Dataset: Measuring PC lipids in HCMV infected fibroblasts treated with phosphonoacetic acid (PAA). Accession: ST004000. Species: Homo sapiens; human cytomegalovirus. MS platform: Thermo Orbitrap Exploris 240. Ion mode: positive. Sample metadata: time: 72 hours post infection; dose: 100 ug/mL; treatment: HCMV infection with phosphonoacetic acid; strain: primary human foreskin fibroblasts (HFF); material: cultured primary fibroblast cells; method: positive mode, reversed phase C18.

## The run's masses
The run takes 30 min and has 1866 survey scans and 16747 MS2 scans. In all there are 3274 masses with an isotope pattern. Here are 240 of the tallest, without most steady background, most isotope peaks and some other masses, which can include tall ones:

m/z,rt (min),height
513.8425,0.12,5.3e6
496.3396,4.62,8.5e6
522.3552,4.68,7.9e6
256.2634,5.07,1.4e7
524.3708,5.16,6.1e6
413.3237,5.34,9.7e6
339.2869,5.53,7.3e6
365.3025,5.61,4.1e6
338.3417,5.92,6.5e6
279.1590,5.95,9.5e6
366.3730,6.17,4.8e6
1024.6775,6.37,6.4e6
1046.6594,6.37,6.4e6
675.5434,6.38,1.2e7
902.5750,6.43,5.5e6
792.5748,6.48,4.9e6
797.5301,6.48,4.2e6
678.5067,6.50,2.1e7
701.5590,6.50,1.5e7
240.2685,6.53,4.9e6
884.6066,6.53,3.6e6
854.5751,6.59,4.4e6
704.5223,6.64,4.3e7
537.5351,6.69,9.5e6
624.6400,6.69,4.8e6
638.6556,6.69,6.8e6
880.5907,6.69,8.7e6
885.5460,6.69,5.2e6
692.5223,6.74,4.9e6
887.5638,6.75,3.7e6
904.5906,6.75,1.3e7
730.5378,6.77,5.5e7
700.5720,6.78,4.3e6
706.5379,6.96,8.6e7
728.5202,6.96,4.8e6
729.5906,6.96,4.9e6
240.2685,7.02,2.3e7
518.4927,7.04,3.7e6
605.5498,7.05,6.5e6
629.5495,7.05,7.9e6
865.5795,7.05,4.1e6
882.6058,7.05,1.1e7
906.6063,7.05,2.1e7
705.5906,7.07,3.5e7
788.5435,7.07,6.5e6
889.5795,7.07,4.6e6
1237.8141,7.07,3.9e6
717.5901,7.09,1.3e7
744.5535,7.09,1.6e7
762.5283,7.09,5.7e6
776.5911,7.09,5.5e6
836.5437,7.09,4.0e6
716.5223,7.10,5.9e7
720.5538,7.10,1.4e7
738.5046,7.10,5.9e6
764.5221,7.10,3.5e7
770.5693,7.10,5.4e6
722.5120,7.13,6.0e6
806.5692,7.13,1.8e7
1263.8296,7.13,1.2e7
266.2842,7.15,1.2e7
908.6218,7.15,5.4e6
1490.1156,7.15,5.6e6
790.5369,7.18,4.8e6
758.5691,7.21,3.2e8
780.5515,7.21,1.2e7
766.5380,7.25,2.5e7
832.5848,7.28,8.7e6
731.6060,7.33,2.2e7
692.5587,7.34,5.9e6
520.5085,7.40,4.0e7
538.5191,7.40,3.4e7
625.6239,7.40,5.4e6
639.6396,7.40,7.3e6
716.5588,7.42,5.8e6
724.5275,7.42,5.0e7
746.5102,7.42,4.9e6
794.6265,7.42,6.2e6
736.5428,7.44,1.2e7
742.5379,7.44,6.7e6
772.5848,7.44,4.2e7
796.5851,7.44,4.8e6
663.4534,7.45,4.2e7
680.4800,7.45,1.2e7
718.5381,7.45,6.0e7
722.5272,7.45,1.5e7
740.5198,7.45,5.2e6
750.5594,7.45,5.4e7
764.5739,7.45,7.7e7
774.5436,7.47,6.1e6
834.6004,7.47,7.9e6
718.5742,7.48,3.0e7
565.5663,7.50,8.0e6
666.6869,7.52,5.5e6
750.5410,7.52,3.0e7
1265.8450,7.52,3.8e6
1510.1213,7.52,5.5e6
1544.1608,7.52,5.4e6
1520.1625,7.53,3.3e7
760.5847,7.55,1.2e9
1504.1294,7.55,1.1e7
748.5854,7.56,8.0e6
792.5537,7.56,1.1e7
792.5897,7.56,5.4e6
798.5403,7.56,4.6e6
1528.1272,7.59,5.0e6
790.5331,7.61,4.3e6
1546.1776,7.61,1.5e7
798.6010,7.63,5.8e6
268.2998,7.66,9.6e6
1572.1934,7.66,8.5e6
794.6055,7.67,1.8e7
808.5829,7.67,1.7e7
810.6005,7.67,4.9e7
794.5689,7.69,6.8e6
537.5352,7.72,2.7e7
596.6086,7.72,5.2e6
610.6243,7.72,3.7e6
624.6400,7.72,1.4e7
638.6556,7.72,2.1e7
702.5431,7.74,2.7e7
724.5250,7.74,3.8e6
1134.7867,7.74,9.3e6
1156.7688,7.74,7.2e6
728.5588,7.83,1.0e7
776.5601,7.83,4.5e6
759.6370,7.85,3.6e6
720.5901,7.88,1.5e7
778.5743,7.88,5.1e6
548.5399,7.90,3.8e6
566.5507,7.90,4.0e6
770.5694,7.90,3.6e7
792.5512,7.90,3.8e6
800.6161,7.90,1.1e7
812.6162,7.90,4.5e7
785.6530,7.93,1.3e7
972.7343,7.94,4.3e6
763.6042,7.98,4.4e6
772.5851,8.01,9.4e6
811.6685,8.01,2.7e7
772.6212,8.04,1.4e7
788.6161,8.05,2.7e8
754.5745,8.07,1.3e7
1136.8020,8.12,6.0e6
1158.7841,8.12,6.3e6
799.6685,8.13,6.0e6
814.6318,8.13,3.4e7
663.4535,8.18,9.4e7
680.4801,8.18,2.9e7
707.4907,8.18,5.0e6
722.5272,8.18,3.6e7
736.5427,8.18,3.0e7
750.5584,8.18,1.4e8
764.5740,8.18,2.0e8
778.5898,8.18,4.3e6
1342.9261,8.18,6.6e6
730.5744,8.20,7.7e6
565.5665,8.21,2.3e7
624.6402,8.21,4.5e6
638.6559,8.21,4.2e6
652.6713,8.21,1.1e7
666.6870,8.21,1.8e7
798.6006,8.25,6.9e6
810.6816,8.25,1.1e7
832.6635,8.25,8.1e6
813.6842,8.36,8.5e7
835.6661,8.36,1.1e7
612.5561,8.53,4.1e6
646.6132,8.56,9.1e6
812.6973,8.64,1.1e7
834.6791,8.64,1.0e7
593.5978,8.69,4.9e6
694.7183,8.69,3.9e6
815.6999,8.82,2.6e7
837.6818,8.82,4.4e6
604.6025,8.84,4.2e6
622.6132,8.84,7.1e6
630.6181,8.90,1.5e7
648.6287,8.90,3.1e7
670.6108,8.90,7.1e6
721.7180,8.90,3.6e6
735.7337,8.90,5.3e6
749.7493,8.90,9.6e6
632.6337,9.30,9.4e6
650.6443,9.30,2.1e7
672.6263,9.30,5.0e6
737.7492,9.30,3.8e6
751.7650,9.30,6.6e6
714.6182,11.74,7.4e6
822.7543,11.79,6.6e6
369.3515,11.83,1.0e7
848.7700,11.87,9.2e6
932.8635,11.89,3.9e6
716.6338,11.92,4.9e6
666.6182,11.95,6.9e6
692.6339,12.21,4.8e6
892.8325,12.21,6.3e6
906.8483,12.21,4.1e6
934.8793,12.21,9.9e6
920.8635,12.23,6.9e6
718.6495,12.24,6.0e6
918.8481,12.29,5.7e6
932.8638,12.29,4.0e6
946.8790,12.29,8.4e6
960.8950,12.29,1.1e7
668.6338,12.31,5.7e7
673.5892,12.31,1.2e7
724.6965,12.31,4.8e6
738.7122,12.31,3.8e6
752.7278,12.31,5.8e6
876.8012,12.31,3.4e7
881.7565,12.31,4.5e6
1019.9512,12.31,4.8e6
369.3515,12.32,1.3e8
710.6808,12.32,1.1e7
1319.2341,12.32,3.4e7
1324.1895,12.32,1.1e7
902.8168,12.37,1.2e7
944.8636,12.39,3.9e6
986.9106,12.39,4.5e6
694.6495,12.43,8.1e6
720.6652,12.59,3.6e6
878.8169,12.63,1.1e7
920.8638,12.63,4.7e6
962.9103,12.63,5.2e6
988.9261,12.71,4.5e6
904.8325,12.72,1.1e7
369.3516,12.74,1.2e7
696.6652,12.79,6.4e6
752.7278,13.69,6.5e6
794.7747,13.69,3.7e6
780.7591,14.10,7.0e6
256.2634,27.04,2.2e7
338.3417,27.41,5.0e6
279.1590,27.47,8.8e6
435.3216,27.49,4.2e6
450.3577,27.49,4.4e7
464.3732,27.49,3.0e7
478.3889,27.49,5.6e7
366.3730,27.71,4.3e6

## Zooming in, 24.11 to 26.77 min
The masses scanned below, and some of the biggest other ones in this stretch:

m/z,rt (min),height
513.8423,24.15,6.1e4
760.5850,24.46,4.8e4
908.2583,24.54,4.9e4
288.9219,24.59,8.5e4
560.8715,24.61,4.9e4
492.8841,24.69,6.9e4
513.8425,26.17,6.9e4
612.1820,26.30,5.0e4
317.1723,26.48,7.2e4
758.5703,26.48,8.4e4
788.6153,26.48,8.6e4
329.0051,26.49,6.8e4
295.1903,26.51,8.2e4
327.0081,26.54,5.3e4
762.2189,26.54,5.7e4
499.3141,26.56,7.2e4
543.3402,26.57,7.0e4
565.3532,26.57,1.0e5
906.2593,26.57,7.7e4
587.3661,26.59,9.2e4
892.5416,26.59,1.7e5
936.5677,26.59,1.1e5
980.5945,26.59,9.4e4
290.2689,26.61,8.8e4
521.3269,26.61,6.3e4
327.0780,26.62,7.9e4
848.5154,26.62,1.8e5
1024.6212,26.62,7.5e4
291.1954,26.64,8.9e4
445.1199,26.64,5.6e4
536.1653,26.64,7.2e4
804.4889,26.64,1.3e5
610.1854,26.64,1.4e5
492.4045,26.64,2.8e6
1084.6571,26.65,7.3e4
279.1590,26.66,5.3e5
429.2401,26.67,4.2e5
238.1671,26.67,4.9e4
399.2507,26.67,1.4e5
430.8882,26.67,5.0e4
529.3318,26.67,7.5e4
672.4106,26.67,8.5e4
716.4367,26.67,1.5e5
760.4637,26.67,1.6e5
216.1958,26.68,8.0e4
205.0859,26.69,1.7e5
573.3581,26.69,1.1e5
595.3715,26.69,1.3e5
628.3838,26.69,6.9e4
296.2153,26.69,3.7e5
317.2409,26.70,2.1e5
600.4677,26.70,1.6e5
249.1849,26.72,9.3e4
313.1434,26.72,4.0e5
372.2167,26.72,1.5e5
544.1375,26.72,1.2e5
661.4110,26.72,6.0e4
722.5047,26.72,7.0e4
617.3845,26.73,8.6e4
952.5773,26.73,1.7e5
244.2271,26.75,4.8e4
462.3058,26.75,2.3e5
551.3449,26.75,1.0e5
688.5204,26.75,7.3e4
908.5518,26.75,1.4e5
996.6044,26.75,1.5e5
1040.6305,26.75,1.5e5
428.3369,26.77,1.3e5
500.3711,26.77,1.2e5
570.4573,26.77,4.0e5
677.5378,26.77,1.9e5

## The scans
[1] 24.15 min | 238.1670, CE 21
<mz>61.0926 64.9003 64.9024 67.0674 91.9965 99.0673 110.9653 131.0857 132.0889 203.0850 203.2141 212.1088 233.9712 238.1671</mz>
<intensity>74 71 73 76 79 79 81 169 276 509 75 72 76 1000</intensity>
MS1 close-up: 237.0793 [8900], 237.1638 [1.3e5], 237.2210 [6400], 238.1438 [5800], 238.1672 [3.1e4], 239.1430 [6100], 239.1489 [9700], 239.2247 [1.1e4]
Composition C18H21+; not identified further. The selected precursor is its M+1 isotope peak.

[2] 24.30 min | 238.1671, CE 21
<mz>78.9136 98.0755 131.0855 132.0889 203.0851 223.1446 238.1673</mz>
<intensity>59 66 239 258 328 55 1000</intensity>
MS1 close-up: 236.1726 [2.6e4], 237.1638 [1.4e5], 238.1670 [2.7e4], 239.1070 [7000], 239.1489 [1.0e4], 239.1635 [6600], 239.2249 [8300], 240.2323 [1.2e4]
Composition C18H21+; not identified further. The selected precursor is its M+1 isotope peak.

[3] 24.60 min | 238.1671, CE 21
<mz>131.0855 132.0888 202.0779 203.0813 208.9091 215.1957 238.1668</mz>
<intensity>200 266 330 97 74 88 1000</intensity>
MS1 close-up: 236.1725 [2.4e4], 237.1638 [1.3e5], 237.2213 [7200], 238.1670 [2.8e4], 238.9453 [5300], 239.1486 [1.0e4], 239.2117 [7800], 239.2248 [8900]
Composition C18H21+; not identified further. The selected precursor is its M+1 isotope peak.

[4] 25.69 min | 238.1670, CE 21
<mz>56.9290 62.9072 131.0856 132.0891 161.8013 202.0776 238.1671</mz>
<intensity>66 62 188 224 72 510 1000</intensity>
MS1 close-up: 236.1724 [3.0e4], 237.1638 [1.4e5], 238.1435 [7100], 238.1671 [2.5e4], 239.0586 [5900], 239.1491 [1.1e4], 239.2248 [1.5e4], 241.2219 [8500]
Composition C18H21+; not identified further. The selected precursor is its M+1 isotope peak.

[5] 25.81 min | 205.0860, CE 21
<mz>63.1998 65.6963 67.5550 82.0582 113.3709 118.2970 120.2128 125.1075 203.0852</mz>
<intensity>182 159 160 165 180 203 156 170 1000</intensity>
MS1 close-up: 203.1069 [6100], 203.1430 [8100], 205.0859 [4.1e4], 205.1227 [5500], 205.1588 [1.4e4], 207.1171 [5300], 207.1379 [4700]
Ion formula probably C12H13O3+. A better scan would help confirm this. Some main peaks are unassigned, so the spectrum may be mixed.

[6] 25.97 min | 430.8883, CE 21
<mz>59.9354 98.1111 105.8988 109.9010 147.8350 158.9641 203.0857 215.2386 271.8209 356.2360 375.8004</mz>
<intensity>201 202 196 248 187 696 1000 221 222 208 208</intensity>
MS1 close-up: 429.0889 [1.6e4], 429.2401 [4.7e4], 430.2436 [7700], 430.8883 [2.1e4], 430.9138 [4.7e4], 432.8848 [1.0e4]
Likely inorganic or metal-containing ion. Estimated probability 0.65. The spectrum may be mixed.

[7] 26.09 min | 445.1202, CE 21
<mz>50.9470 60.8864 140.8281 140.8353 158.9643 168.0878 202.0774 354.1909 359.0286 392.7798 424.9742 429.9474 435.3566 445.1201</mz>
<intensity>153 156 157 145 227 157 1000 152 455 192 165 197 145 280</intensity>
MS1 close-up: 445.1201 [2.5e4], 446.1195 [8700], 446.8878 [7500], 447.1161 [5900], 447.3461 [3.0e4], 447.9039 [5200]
Likely siloxane background ion. A better scan would help confirm this. Estimated probability 0.93.

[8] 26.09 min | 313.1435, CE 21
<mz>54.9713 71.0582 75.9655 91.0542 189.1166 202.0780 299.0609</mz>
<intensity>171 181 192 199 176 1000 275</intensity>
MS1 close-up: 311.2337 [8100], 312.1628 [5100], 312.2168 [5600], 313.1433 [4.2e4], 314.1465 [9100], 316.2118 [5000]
Ion formula probably C19H21O4+. Estimated probability 0.88.
Ranked candidates for C19H20O4 [M+H]+: Benzyl butyl phthalate, CCCCOC(=O)c1ccccc1C(=O)OCc1ccccc1 (10%); none of these (90%)
Peaks: 91.0542 C7H7+; 202.0780 C16H10+•

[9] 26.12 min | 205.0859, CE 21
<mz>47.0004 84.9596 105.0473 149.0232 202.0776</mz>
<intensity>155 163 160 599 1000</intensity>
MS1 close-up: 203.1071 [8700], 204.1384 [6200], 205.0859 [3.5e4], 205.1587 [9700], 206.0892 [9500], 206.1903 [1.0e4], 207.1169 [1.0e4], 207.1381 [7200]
Ion formula probably C12H13O3+.

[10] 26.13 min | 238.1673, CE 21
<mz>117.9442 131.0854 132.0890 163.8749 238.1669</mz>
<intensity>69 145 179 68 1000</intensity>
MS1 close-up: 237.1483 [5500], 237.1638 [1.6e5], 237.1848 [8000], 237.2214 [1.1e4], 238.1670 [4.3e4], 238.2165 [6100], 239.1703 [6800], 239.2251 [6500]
Composition C18H21+; not identified further. The selected precursor is its M+1 isotope peak.

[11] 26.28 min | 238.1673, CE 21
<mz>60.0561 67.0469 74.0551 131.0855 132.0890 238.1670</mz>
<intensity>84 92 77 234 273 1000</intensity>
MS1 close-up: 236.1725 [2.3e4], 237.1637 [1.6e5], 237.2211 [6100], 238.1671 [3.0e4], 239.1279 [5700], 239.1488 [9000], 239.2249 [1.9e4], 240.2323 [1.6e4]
Composition C18H21+; not identified further. The selected precursor is its M+1 isotope peak.

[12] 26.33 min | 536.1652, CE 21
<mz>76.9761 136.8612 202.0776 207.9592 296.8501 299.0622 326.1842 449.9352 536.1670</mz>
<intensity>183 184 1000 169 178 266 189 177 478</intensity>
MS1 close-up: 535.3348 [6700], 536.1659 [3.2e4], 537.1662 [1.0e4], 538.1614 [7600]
Likely siloxane background ion. A better scan would help confirm this. Estimated probability 0.93.

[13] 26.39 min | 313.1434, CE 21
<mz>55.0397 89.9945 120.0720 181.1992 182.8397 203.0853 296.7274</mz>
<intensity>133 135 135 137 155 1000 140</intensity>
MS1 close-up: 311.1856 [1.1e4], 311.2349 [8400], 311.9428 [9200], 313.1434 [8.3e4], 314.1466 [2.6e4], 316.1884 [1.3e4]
Ion formula probably C19H21O4+. Estimated probability 0.79.
Peaks: 203.0853 C16H11+

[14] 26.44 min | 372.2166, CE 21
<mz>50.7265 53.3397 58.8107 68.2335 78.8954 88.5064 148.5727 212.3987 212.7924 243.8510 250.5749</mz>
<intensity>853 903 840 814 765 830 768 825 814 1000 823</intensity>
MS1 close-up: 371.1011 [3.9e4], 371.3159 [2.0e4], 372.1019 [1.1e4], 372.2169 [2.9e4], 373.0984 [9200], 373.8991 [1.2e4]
Ion formula probably C22H30NO4+. A better scan would help confirm this. Some main peaks are unassigned, so the spectrum may be mixed.

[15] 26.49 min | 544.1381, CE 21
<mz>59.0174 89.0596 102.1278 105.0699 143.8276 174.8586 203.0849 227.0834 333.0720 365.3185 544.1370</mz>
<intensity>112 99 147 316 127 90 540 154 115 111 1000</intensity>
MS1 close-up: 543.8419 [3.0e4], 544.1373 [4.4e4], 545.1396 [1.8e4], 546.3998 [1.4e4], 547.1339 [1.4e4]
Unassigned.

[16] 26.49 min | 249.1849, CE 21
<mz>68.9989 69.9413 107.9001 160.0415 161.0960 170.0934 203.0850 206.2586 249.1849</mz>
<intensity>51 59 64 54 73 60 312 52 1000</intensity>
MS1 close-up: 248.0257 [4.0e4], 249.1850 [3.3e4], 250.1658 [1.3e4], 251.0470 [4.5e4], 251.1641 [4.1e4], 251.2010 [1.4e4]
Composition C16H25O2+; not identified further. A better scan would help confirm this.

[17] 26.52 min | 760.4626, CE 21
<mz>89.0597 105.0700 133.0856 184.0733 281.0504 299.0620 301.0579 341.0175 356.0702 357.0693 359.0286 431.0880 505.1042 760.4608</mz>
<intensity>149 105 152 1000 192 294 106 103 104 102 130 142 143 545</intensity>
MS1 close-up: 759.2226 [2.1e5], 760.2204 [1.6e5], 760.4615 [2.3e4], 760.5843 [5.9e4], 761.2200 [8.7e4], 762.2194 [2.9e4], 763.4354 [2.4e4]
Not annotated. The spectrum may be mixed.

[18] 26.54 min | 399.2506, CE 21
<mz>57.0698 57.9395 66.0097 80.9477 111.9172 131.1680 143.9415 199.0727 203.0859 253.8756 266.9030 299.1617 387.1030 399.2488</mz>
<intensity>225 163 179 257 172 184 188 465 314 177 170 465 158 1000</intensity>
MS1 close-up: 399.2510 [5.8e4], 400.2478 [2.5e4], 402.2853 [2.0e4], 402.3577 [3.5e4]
Tentatively Tri(butoxyethyl)phosphate, CCCCOCCOP(=O)(OCCOCCCC)OCCOCCCC or a related isomer (C18H39O7P, [M+H]+).

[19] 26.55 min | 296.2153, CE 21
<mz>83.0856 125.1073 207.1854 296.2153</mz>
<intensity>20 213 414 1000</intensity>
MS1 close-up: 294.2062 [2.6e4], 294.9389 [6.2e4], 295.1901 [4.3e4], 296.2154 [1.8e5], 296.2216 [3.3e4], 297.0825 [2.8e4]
Candidate ion formulas, none certain: C16H30N3S+, score 0.82. The first would be C16H29N3S as [M+H]+. If C16H30N3S+: assigned product ions: 207.1854 C13H23N2+, 125.1073 C7H13N2+, 83.0856 C6H11+.

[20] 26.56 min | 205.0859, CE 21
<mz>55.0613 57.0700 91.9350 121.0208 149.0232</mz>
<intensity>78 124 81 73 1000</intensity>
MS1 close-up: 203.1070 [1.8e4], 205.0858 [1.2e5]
Composition C12H13O3+; not identified further. Estimated probability 1.00.
Peaks: 57.0700 C4H9+; 149.0232 C8H5O3+

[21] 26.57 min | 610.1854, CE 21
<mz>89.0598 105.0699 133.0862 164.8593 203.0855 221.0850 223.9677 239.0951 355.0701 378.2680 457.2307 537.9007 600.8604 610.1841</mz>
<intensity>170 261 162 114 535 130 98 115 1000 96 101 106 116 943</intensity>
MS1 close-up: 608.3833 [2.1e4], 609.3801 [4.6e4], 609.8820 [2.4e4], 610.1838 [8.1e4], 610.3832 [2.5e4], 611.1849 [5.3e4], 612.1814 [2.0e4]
Likely siloxane background ion. A better scan would help confirm this. Estimated probability 0.93.

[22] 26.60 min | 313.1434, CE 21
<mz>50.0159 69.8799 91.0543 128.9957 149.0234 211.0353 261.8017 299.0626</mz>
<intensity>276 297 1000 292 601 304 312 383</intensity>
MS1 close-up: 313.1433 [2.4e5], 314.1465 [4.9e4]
Tentatively Benzyl butyl phthalate, CCCCOC(=O)c1ccccc1C(=O)OCc1ccccc1 or a related isomer (C19H20O4, [M+H]+). Estimated probability 0.61. Likely class: Benzene and substituted derivatives.
Peaks: 50.0159 C4H2+•; 91.0543 C7H7+; 149.0234 C8H5O3+

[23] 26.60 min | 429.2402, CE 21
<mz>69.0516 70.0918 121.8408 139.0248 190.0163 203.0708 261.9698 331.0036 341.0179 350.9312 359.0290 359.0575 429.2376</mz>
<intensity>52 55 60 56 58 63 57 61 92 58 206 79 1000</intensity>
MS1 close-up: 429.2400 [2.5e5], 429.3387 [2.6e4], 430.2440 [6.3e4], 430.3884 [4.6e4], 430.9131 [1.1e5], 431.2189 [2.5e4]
Likely siloxane background ion. A better scan would help confirm this. Estimated probability 0.93.

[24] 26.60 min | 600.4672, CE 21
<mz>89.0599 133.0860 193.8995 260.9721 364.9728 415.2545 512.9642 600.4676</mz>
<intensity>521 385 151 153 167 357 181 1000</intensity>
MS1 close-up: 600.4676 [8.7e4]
Likely Polidocanol, CCCCCCCCCCCCOCCOCCOCCOCCOCCOCCOCCOCCOCCO or a close isomer (C30H62O10, [M+NH4]+). Estimated probability 0.80. Likely class: Organooxygen compounds.
Peaks: 89.0599 C4H9O2+; 133.0860 C6H13O3+; 415.2545 C18H39O10+; 600.4676 precursor

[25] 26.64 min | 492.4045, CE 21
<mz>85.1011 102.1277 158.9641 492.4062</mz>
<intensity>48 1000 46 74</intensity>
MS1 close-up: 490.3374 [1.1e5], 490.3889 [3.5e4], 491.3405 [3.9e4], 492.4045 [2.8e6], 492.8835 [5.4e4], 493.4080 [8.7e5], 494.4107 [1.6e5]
[M+H]+ of C30H53NO4; best candidate, uncertain: CCCCCCNC(=O)CCC(C)C1CCC2C3C(O)CC4CC(O)CCC4(C)C3CC(O)C12C. Estimated probability 0.51.
Ranked candidates for C30H53NO4 [M+H]+: CCCCCCNC(=O)CCC(C)C1CCC2C3C(O)CC4CC(O)CCC4(C)C3CC(O)C12C (51%); CCCCCCNC(=O)CCC(C)C1CCC2C3C(O)C(O)C4CC(O)CCC4(C)C3CCC12C (in silico) (4%); none of these (45%)
Peaks: 85.1011 C6H13+; 102.1277 C6H16N+; 492.4062 precursor

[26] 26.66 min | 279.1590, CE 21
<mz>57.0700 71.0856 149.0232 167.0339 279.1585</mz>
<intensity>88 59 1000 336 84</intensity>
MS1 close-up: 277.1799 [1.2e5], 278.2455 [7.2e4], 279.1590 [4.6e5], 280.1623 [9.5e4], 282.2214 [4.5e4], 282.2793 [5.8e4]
[M+H]+ of C16H22O4; best candidate, uncertain: MEHP, CCCCC(CC)COC(=O)c1ccccc1C(=O)O. Estimated probability 0.67. Likely class: Benzene and substituted derivatives.
Ranked candidates for C16H22O4 [M+H]+: MEHP, CCCCC(CC)COC(=O)c1ccccc1C(=O)O (67%); Octyl hydrogen phthalate, CCCCCCCCOC(=O)c1ccccc1C(=O)O (4%); none of these (29%)
Peaks: 57.0700 C4H9+; 71.0856 C5H11+; 149.0232 C8H5O3+; 167.0339 C8H7O4+; 279.1585 precursor

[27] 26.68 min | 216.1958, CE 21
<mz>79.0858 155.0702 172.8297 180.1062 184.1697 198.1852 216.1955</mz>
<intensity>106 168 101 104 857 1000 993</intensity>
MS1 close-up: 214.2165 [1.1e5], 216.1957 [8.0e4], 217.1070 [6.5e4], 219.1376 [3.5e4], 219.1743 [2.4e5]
Likely formula C12H25NO2 ([M+H]+, ion C12H26NO2+). Estimated probability 0.85.
Peaks: 184.1697 C11H22NO+; 198.1852 C12H24NO+; 216.1955 precursor

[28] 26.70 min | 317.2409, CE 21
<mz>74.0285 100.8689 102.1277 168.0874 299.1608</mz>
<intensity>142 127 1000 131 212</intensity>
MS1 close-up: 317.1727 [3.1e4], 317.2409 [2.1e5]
Unknown.

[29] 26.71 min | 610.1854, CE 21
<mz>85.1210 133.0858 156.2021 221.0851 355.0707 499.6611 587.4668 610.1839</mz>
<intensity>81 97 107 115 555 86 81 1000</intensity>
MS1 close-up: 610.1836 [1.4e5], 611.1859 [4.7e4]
Likely siloxane background ion. A better scan would help confirm this. Estimated probability 0.93.

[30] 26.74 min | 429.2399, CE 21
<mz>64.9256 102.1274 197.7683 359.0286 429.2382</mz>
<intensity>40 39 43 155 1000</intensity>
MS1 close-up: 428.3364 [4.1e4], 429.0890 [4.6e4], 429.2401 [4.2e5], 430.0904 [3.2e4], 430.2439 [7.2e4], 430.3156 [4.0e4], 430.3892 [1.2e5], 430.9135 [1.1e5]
Likely siloxane background ion. A better scan would help confirm this. Estimated probability 0.93.

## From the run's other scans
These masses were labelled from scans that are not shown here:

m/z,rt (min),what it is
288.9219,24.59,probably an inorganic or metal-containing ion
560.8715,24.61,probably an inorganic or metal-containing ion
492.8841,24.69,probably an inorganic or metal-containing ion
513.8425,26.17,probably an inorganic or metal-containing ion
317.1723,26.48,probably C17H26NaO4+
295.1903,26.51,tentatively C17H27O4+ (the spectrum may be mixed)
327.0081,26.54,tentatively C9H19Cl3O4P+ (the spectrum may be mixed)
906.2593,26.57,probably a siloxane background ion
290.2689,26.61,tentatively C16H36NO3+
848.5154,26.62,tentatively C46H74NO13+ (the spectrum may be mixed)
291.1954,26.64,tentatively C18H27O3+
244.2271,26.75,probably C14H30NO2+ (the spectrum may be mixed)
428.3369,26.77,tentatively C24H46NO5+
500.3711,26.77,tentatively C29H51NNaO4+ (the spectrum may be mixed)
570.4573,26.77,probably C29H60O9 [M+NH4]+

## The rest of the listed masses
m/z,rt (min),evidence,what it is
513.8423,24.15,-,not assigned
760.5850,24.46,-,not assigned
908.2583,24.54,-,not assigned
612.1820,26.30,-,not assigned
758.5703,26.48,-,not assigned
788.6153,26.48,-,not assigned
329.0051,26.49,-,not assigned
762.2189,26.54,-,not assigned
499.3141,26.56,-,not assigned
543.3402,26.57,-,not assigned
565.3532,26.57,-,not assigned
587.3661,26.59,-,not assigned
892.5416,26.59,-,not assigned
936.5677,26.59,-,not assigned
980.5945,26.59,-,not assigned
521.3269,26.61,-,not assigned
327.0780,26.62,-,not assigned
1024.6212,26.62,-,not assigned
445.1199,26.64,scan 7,probably a siloxane background ion
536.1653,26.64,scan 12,probably a siloxane background ion
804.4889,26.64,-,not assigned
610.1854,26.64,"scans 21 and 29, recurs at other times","probably a siloxane background ion (perhaps background, or a peak's tail)"
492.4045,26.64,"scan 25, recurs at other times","tentatively CCCCCCNC(=O)CCC(C)C1CCC2C3C(O)CC4CC(O)CCC4(C)C3CC(O)C12C, C30H53NO4 [M+H]+ (perhaps background, or a peak's tail)"
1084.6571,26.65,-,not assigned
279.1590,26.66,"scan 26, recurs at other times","tentatively MEHP, C16H22O4 [M+H]+, usually a lab contaminant (perhaps background, or a peak's tail)"
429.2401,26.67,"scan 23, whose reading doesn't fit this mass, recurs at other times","not assigned (perhaps background, or a peak's tail)"
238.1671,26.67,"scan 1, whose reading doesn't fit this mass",not assigned
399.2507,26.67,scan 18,"tentatively Tri(butoxyethyl)phosphate or an isomer, C18H39O7P [M+H]+, usually a lab contaminant"
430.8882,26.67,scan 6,probably an inorganic or metal-containing ion
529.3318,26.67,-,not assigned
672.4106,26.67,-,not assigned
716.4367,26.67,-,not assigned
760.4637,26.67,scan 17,not assigned
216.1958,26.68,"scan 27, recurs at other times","probably C12H25NO2 [M+H]+ (perhaps background, or a peak's tail)"
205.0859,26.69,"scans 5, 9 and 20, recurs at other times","tentatively C12H13O3+ (the spectrum may be mixed) (perhaps background, or a peak's tail)"
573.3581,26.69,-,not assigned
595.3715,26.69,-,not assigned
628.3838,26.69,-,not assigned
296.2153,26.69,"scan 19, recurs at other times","not assigned (perhaps background, or a peak's tail)"
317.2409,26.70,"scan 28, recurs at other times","not assigned (perhaps background, or a peak's tail)"
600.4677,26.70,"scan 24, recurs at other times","likely Polidocanol or an isomer, C30H62O10 [M+NH4]+, usually a lab contaminant (perhaps background, or a peak's tail)"
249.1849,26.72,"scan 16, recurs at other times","probably C16H25O2+ (perhaps background, or a peak's tail)"
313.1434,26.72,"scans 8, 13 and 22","tentatively Benzyl butyl phthalate or an isomer, C19H20O4 [M+H]+, usually a lab contaminant"
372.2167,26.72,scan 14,tentatively C22H30NO4+ (the spectrum may be mixed)
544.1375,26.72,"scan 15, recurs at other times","not assigned (perhaps background, or a peak's tail)"
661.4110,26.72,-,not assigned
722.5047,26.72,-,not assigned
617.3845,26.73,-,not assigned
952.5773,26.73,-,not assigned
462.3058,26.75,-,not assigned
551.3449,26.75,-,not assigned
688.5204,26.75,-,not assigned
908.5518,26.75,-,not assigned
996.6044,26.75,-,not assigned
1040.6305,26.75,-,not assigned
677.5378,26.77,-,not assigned